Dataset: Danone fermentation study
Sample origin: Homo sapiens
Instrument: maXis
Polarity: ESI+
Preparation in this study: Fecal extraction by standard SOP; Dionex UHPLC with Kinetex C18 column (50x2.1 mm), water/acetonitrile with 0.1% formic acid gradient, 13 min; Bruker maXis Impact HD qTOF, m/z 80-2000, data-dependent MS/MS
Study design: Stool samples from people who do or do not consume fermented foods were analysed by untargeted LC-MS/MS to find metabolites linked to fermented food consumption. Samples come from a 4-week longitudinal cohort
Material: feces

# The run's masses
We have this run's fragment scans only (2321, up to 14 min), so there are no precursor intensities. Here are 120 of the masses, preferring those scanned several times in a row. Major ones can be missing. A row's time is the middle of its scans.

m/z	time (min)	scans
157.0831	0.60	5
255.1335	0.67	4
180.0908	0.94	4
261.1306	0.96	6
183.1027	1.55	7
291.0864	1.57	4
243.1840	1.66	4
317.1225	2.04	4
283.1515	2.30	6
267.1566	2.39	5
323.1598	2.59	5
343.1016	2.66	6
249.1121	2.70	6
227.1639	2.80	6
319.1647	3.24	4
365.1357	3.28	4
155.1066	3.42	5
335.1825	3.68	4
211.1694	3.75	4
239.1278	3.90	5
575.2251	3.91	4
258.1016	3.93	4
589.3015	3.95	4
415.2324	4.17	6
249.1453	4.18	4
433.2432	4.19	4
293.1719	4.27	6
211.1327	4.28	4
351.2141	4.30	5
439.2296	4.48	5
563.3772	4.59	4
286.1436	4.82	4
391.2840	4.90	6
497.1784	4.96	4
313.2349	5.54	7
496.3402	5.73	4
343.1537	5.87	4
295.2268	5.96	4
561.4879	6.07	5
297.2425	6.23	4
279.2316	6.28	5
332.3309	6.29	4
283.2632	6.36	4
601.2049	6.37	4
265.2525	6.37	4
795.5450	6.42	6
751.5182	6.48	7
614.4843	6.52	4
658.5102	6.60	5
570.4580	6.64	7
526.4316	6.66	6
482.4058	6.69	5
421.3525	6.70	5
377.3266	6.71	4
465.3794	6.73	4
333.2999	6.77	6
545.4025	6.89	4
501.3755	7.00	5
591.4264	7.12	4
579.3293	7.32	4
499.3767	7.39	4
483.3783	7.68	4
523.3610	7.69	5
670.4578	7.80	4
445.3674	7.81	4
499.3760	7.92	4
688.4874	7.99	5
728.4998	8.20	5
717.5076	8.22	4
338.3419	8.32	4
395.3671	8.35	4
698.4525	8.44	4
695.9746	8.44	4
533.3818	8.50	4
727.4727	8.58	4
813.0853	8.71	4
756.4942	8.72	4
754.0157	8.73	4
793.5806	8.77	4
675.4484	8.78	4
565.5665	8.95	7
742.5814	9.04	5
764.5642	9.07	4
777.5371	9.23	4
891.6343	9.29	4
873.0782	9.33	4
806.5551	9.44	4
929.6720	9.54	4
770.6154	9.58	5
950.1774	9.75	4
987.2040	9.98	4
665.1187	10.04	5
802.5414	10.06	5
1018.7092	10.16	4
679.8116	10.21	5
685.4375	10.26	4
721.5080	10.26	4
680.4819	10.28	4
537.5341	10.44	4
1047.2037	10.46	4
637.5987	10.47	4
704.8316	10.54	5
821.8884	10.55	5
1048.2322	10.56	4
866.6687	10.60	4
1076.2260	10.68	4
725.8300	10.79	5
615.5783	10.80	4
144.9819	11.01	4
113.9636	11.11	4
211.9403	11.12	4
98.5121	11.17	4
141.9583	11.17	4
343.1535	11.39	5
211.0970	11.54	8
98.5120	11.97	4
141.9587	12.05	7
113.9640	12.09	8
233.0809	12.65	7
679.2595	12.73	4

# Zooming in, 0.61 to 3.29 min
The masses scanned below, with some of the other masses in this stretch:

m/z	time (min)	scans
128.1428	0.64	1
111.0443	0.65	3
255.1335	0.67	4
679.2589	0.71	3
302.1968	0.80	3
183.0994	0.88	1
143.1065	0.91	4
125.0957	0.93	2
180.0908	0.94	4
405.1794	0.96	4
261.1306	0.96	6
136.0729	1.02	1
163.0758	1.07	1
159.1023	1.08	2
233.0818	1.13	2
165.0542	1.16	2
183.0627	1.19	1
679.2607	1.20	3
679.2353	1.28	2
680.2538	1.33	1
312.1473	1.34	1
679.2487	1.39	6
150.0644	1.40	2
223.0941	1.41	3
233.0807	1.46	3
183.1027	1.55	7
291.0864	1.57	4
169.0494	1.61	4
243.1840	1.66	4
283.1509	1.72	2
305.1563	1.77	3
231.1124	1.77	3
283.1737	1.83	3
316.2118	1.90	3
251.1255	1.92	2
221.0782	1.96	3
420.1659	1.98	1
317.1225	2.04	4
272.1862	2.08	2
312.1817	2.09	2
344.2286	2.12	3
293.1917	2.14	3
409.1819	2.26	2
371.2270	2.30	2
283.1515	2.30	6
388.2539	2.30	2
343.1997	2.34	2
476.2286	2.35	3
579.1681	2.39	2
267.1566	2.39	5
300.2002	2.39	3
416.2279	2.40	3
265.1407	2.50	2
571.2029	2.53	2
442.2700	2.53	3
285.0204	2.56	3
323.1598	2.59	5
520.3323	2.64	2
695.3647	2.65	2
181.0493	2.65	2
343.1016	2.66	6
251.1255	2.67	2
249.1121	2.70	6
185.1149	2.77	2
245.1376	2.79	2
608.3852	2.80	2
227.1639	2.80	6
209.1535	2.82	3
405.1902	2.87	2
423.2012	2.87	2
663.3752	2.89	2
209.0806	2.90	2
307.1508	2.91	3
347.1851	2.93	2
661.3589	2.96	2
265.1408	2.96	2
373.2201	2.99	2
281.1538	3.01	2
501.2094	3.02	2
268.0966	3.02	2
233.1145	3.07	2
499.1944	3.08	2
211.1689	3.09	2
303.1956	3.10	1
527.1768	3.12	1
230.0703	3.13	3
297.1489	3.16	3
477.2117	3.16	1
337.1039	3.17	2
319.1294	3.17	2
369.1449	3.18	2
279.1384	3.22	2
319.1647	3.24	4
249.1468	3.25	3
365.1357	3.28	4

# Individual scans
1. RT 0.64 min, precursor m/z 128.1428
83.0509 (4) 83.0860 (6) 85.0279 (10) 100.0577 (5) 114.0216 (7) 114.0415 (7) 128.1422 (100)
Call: Tentative composition C8H18N+.

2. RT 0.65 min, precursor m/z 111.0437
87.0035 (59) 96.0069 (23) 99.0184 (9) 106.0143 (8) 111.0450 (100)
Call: C6H7O2+; most likely C6H6O2 as [M+H]+. No structure assigned.

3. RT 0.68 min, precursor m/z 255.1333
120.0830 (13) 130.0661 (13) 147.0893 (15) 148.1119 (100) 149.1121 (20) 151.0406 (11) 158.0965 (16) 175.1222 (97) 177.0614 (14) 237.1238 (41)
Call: C12H19N2O4+; most likely C12H18N2O4 as [M+H]+. No structure assigned.
Peak formulas, by exact mass:
- m/z 130.0661 C9H8N+
- m/z 148.1119 C10H14N+ loss of C2H5NO4
- m/z 158.0965 C11H12N+
- m/z 175.1222 C11H15N2+ loss of CH4O4
- m/z 237.1238 C12H17N2O3+ loss of H2O

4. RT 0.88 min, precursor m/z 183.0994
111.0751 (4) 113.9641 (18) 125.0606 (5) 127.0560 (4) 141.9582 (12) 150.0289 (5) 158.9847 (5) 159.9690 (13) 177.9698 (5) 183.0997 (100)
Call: Likely inorganic or metal-containing ion. This scan alone may not settle the call.

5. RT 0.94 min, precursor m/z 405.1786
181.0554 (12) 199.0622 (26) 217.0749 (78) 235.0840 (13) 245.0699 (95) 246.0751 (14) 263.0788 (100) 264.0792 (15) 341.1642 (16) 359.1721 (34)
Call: Tentative composition C24H25N2O4+. This scan alone may not settle the call.
Peak formulas, by exact mass:
- m/z 199.0622 C12H9NO2+•
- m/z 217.0749 C15H9N2+ loss of C9H16O4
- m/z 235.0840 C12H13NO4+•
- m/z 245.0699 C16H9N2O+ loss of C8H16O3
- m/z 341.1642 C23H21N2O+ loss of CH2O2 + H2O

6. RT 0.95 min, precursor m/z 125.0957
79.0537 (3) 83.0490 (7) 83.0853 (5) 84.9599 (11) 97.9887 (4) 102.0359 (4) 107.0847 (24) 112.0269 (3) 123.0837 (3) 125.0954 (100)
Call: C8H13O+; most likely C8H12O as [M+H]+. No structure assigned. This scan alone may not settle the call.
Peak formulas, by exact mass:
- m/z 79.0537 C6H7+ loss of C2H6O
- m/z 83.0490 C5H7O+ loss of C3H6
- m/z 83.0853 C6H11+ loss of C2H2O
- m/z 107.0847 C8H11+ loss of H2O
- m/z 125.0954 C8H13O+ (precursor)

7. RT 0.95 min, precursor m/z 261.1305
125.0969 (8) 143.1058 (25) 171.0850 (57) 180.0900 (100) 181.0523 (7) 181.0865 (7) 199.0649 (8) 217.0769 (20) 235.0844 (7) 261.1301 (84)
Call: Tentative composition C10H22NaO6+. This ion alone may not settle the call.

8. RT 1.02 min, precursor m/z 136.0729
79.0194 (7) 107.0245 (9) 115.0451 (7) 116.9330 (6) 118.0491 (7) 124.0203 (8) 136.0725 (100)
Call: Tentative composition C6H11NNaO+. This scan alone may not settle the call.

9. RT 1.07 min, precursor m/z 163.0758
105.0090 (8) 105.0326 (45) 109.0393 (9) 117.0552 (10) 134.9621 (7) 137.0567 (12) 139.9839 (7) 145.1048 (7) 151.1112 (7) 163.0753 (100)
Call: Tentative composition C10H11O2+. This scan alone may not settle the call.

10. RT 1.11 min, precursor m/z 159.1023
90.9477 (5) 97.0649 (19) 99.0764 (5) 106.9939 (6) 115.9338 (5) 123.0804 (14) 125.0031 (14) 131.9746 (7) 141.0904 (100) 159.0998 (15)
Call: C8H15O3+; most likely C8H14O3 as [M+H]+. No structure assigned. This scan alone may not settle the call.
Peak formulas, by exact mass:
- m/z 97.0649 C6H9O+ loss of C2H6O2
- m/z 123.0804 C8H11O+ loss of 2 H2O
- m/z 141.0904 C8H13O2+ loss of H2O
- m/z 159.0998 C8H15O3+ (precursor)

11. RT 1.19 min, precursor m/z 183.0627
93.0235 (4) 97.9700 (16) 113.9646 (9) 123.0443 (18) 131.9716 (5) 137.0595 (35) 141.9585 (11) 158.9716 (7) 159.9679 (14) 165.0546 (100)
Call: Composition C7H12NaO4+; not identified further. This ion alone may not settle the call.

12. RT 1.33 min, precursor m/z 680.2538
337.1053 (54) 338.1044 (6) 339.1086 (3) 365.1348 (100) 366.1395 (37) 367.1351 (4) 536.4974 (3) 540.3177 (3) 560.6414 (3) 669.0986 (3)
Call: Candidate ion formulas, none certain: C32H42NO15+ 0.36. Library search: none.

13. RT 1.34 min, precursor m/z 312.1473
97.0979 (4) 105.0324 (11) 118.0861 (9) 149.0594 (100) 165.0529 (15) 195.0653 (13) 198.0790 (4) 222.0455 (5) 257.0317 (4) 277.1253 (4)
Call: Low-mass fragments fit 118.0861 C5H12NO2+. Candidate ion formulas, none certain: C15H23ClN3O2+ 0.16. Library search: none.

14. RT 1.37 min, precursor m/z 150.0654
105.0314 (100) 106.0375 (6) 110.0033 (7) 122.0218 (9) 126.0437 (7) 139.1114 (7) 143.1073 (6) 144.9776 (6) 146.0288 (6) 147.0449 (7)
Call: Composition C7H8N3O+; not identified further. This scan alone may not settle the call.
Peak formulas, by exact mass:
- m/z 105.0314 C5H3N3+•
Structure candidates for C7H7N3O [M+H]+, most likely first:
- N-diazenylbenzamide, N=NNC(=O)c1ccccc1 16%
- not listed 84%

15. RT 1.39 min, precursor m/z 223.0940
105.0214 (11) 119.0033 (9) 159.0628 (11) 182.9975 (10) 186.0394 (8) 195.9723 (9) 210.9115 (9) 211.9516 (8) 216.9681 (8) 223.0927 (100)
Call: Tentative composition C10H16NaO4+. This scan alone may not settle the call.

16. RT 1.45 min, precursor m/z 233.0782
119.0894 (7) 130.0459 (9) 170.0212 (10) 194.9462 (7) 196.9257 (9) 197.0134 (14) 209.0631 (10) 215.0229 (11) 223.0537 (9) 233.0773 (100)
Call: Composition C11H14NaO4+; not identified further. This ion alone may not settle the call.

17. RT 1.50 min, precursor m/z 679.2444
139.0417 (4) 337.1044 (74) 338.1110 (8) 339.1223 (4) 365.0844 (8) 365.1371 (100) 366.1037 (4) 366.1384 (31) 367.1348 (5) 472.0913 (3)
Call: Tentative composition C35H35N8O5S+. This scan alone may not settle the call.
Structure candidates for C35H34N8O5S [M+H]+, most likely first:
- [C-]#[N+]C(=Cc1cc2c(s1)-c1ccc(N(C)CCOC(=O)NCc3ccc(COc4nc(N)nc5nc[nH]c45)cc3)cc1C2(C)C)C(=O)OC 19%
- COC(=O)C(C#N)=Cc1cc2c(s1)-c1ccc(N(C)CCOC(=O)NCc3ccc(COc4nc(N)nc5nc[nH]c45)cc3)cc1C2(C)C 7%
- not listed 74%

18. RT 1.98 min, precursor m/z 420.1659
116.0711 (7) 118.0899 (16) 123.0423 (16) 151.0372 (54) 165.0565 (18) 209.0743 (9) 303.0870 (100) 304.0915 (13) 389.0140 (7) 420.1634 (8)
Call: C21H26NO8+; most likely C21H25NO8 as [M+H]+. No structure assigned. This scan alone may not settle the call.
Peak formulas, by exact mass:
- m/z 116.0711 C5H10NO2+
- m/z 165.0565 C12H7N+•
- m/z 303.0870 C16H15O6+ loss of C5H11NO2
- m/z 420.1634 C21H26NO8+ (precursor)
Structure candidates for C21H25NO8 [M+H]+, most likely first:
- CC(C)C(NCc1c(O)cc(O)c2c1OC(c1ccc(O)c(O)c1)C(O)C2)C(=O)O (in silico) 13%
- not listed 87%

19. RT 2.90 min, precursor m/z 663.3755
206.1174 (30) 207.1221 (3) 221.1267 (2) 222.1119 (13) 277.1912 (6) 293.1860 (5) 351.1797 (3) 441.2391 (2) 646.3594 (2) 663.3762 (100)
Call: C37H51N4O7+; most likely C37H50N4O7 as [M+H]+. No structure assigned. Class: Phenols.
Peak formulas, by exact mass:
- m/z 206.1174 C12H16NO2+
- m/z 222.1119 C12H16NO3+
- m/z 277.1912 C16H25N2O2+
- m/z 293.1860 C16H25N2O3+
- m/z 441.2391 C25H33N2O5+
- m/z 663.3762 C37H51N4O7+ (precursor)
Structure candidates for C37H50N4O7 [M+H]+, most likely first:
- O=C(CCc1ccc(O)cc1)NCCCNCCCCN(CCCNC(=O)CCc1ccc(O)c(O)c1)C(=O)CCc1ccc(O)cc1 (in silico) 17%
- not listed 83%

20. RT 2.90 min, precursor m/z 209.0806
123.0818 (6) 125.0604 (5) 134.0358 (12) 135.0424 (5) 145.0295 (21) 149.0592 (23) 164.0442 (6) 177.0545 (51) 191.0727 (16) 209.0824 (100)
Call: Neutral losses: CH4O to 177.0545, C2H4O2 to 149.0592. Low-mass fragments fit 125.0604 C7H9O2+. No confident formula. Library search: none.

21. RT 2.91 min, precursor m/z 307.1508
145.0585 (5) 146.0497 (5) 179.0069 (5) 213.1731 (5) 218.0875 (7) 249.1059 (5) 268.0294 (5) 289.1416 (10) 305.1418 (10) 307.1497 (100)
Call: Tentative composition C15H24NaO5+. This scan alone may not settle the call.

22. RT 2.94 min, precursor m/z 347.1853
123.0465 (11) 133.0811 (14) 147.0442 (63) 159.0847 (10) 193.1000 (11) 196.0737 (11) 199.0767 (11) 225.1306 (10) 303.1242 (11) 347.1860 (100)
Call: Composition C20H27O5+; not identified further.

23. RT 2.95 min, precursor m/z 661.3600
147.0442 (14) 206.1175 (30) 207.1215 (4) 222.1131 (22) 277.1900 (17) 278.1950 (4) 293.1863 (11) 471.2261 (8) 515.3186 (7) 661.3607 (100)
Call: Candidate ion formulas, none certain: C37H49N4O7+ 0.12. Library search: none.

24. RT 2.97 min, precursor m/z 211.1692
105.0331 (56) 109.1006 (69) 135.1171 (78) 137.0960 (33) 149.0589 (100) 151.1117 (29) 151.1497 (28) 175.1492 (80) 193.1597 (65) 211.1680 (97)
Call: Composition C13H23O2+; not identified further. May be an in-source fragment.
Peak formulas, by exact mass:
- m/z 109.1006 C8H13+ loss of C5H10O2
- m/z 135.1171 C10H15+ loss of C3H8O2
- m/z 137.0960 C9H13O+ loss of C4H10O
- m/z 151.1117 C10H15O+ loss of C3H8O
- m/z 175.1492 C13H19+ loss of 2 H2O
- m/z 193.1597 C13H21O+ loss of H2O
- m/z 211.1680 C13H23O2+ (precursor)

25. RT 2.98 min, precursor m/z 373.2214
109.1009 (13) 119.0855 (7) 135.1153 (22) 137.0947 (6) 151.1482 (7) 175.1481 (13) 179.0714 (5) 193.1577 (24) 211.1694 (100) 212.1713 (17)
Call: [M+H]+ of C19H32O7; a weak lead is CC1=C(CCC(C)OC2OC(CO)C(O)C(O)C2O)C(C)(C)CC(=O)C1 or something close to it. Class: Fatty Acyls.
Peak formulas, by exact mass:
- m/z 109.1009 C8H13+
- m/z 119.0855 C9H11+
- m/z 151.1482 C11H19+
- m/z 175.1481 C13H19+ loss of C6H14O7
- m/z 179.0714 C10H11O3+
- m/z 193.1577 C13H21O+ loss of C6H12O6
- m/z 211.1694 C13H23O2+ loss of C6H10O5

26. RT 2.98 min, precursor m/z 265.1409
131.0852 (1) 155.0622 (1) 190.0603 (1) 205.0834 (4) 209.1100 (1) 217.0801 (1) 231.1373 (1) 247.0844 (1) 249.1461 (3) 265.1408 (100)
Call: Tentative composition C13H22NaO4+.

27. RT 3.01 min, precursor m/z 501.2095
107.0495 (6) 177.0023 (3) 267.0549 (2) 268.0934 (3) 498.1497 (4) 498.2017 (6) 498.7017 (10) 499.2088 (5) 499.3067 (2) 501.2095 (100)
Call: Tentative composition C25H34NaO9+. This scan alone may not settle the call.

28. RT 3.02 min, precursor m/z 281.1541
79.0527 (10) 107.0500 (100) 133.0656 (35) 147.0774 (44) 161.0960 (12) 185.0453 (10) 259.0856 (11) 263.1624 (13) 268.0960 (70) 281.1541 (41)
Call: Tentative composition C19H21O2+.

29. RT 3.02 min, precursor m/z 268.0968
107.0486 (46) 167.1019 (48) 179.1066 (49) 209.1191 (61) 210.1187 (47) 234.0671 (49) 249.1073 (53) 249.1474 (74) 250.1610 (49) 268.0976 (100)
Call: Tentative composition C16H14NO3+. This scan alone may not settle the call.

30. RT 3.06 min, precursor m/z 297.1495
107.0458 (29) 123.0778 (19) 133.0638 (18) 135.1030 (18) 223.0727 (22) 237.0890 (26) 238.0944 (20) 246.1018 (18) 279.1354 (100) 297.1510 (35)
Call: Composition C19H21O3+; not identified further. This scan alone may not settle the call.

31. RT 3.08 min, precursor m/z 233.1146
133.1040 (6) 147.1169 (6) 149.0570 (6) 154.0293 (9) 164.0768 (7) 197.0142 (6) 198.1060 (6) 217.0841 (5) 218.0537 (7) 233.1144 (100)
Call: Tentative composition C12H18NaO3+. This scan alone may not settle the call.

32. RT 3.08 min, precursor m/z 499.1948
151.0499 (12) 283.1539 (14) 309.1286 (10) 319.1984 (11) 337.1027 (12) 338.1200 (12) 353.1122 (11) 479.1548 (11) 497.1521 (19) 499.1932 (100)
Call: Tentative composition C25H32NaO9+. This ion alone may not settle the call.

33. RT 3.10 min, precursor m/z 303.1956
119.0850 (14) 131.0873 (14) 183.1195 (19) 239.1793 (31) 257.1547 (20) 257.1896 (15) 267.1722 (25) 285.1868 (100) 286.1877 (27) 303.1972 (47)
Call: Composition C19H27O3+; not identified further.

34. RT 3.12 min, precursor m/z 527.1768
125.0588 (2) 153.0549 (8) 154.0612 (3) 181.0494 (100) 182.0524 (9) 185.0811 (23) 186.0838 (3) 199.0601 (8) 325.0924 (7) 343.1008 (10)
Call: [M+H]+ of C24H30O13; a weak lead is COc1cc(C(=O)OCC2OC(Oc3cc(OC)c(OC)c(OC)c3)C(O)C(O)C2O)cc(OC)c1O or something close to it. Class: Tannins.
Peak formulas, by exact mass:
- m/z 153.0549 C8H9O3+
- m/z 181.0494 C9H9O4+
- m/z 185.0811 C9H13O4+
- m/z 199.0601 C9H11O5+
- m/z 325.0924 C15H17O8+
- m/z 343.1008 C15H19O9+ loss of C9H12O4
Structure candidates for C24H30O13 [M+H]+, most likely first:
- COc1cc(C(=O)OCC2OC(Oc3cc(OC)c(OC)c(OC)c3)C(O)C(O)C2O)cc(OC)c1O 12%
- COc1cc(OC)c(OC2OC(COC(=O)c3cc(OC)c(O)c(OC)c3)C(O)C(O)C2O)c(OC)c1 (in silico) 4%
- not listed 84%

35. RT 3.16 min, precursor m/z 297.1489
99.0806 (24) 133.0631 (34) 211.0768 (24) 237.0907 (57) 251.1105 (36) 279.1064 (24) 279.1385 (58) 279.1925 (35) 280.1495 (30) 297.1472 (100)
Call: Composition C19H21O3+; not identified further. Some main peaks are unassigned, so the spectrum may be mixed.

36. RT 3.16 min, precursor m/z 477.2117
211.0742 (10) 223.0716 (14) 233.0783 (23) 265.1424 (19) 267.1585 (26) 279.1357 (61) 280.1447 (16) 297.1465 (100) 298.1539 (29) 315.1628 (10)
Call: Composition C25H33O9+; not identified further. This scan alone may not settle the call.

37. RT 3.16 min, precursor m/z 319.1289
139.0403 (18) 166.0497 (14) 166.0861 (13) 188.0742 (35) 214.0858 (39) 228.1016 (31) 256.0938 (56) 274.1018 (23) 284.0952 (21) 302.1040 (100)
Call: Tentative composition C19H20NaO3+. This ion alone may not settle the call. Some main peaks are unassigned, so the spectrum may be mixed.

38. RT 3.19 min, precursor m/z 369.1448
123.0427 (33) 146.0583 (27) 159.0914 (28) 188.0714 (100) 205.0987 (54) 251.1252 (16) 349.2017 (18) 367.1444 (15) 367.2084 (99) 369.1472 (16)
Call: C20H21N2O5+; most likely C20H20N2O5 as [M+H]+. No structure assigned.

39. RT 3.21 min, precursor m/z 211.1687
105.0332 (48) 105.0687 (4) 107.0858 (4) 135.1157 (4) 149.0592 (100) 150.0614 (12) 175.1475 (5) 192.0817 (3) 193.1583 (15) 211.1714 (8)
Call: C13H23O2+; most likely C13H22O2 as [M+H]+. No structure assigned. Some main peaks are unassigned, so the spectrum may be mixed.

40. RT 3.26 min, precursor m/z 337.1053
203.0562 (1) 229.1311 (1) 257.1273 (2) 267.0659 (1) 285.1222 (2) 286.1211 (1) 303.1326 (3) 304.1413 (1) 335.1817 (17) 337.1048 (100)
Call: Tentative composition C18H18NaO5+. This scan alone may not settle the call.

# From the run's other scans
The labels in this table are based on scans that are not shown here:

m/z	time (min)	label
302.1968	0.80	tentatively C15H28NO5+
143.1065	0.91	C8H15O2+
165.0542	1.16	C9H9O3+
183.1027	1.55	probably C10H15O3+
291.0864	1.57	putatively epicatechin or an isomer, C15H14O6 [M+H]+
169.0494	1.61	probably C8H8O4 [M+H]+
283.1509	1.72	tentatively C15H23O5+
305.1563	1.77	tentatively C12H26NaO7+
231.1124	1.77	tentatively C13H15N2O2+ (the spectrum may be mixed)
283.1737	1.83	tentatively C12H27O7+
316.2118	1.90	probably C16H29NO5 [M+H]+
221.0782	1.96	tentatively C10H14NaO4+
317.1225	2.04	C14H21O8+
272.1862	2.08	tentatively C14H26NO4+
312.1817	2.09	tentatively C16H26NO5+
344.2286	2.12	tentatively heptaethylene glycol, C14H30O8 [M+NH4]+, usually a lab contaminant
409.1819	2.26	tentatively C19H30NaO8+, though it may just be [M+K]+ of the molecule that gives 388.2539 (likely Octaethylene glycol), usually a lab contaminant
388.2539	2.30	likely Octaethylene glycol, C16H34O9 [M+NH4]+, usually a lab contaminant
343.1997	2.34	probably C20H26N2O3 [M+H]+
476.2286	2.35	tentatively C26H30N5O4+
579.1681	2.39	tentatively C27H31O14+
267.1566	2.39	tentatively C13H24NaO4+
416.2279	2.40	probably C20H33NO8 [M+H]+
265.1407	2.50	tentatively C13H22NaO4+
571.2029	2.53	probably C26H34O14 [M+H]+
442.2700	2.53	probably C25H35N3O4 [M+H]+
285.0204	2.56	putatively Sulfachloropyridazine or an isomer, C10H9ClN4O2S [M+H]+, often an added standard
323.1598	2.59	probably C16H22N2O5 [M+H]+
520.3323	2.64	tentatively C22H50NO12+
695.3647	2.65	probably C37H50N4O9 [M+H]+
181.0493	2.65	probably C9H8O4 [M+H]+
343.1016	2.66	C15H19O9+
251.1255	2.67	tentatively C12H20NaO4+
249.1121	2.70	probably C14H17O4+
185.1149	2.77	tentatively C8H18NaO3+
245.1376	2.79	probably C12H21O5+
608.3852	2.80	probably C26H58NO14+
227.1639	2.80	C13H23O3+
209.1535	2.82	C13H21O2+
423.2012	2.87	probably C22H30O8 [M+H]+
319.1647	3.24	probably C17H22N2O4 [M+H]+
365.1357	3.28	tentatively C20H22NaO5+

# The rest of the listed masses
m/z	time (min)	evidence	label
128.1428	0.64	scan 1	tentatively C8H18N+
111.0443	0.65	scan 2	probably C6H6O2 [M+H]+
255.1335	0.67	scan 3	probably C12H18N2O4 [M+H]+
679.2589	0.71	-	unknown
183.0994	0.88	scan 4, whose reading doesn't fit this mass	unknown
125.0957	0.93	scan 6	probably C8H12O [M+H]+
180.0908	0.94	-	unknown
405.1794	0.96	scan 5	tentatively C24H25N2O4+
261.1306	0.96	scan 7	tentatively C10H22NaO6+
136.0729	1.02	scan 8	tentatively C6H11NNaO+
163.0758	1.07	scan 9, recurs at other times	tentatively C10H11O2+ (perhaps background, or a peak's tail)
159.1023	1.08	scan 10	probably C8H14O3 [M+H]+
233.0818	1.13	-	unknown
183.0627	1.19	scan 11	probably C7H12NaO4+
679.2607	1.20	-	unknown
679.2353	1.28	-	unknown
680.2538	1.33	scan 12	unknown
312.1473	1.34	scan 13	unknown
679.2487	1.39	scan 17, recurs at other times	tentatively C35H35N8O5S+ (perhaps background, or a peak's tail)
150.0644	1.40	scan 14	probably C7H8N3O+
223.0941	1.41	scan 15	tentatively C10H16NaO4+
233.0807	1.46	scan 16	probably C11H14NaO4+
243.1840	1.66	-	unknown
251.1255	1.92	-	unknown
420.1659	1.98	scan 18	probably C21H25NO8 [M+H]+
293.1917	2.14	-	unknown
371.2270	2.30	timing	probably [M+H]+ of the molecule that gives 388.2539 (likely Octaethylene glycol), usually a lab contaminant
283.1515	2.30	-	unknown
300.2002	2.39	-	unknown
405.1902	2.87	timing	probably [M+H-H2O]+ of the molecule that gives 423.2012 (C22H30O8)
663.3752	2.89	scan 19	probably C37H50N4O7 [M+H]+
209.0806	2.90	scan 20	unknown
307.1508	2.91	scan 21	tentatively C15H24NaO5+
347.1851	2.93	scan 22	probably C20H27O5+
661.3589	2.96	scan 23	unknown
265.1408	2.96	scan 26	tentatively C13H22NaO4+
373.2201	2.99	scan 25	tentatively CC1=C(CCC(C)OC2OC(CO)C(O)C(O)C2O)C(C)(C)CC(=O)C1 or an isomer, C19H32O7 [M+H]+
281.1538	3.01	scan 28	tentatively C19H21O2+
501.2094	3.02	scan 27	tentatively C25H34NaO9+
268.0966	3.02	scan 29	tentatively C16H14NO3+
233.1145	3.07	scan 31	tentatively C12H18NaO3+
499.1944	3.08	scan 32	tentatively C25H32NaO9+
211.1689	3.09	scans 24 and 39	probably C13H22O2 [M+H]+ (the spectrum may be mixed)
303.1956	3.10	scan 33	probably C19H27O3+
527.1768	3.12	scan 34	tentatively COc1cc(C(=O)OCC2OC(Oc3cc(OC)c(OC)c(OC)c3)C(O)C(O)C2O)cc(OC)c1O or an isomer, C24H30O13 [M+H]+
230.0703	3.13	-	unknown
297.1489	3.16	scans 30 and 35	probably C19H21O3+
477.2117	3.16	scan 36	probably C25H33O9+
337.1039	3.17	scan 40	tentatively C18H18NaO5+
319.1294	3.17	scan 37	tentatively C19H20NaO3+ (the spectrum may be mixed)
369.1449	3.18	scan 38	probably C20H20N2O5 [M+H]+
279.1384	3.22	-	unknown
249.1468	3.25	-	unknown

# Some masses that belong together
- At 2.30 min, 2 masses probably come from one molecule, likely Octaethylene glycol (C16H34O9), usually a lab contaminant: 388.2539 [M+NH4]+ and 371.2270 [M+H]+.
- At 2.87 min, 2 masses probably come from one molecule, C22H30O8: 423.2012 [M+H]+ and 405.1902 [M+H-H2O]+.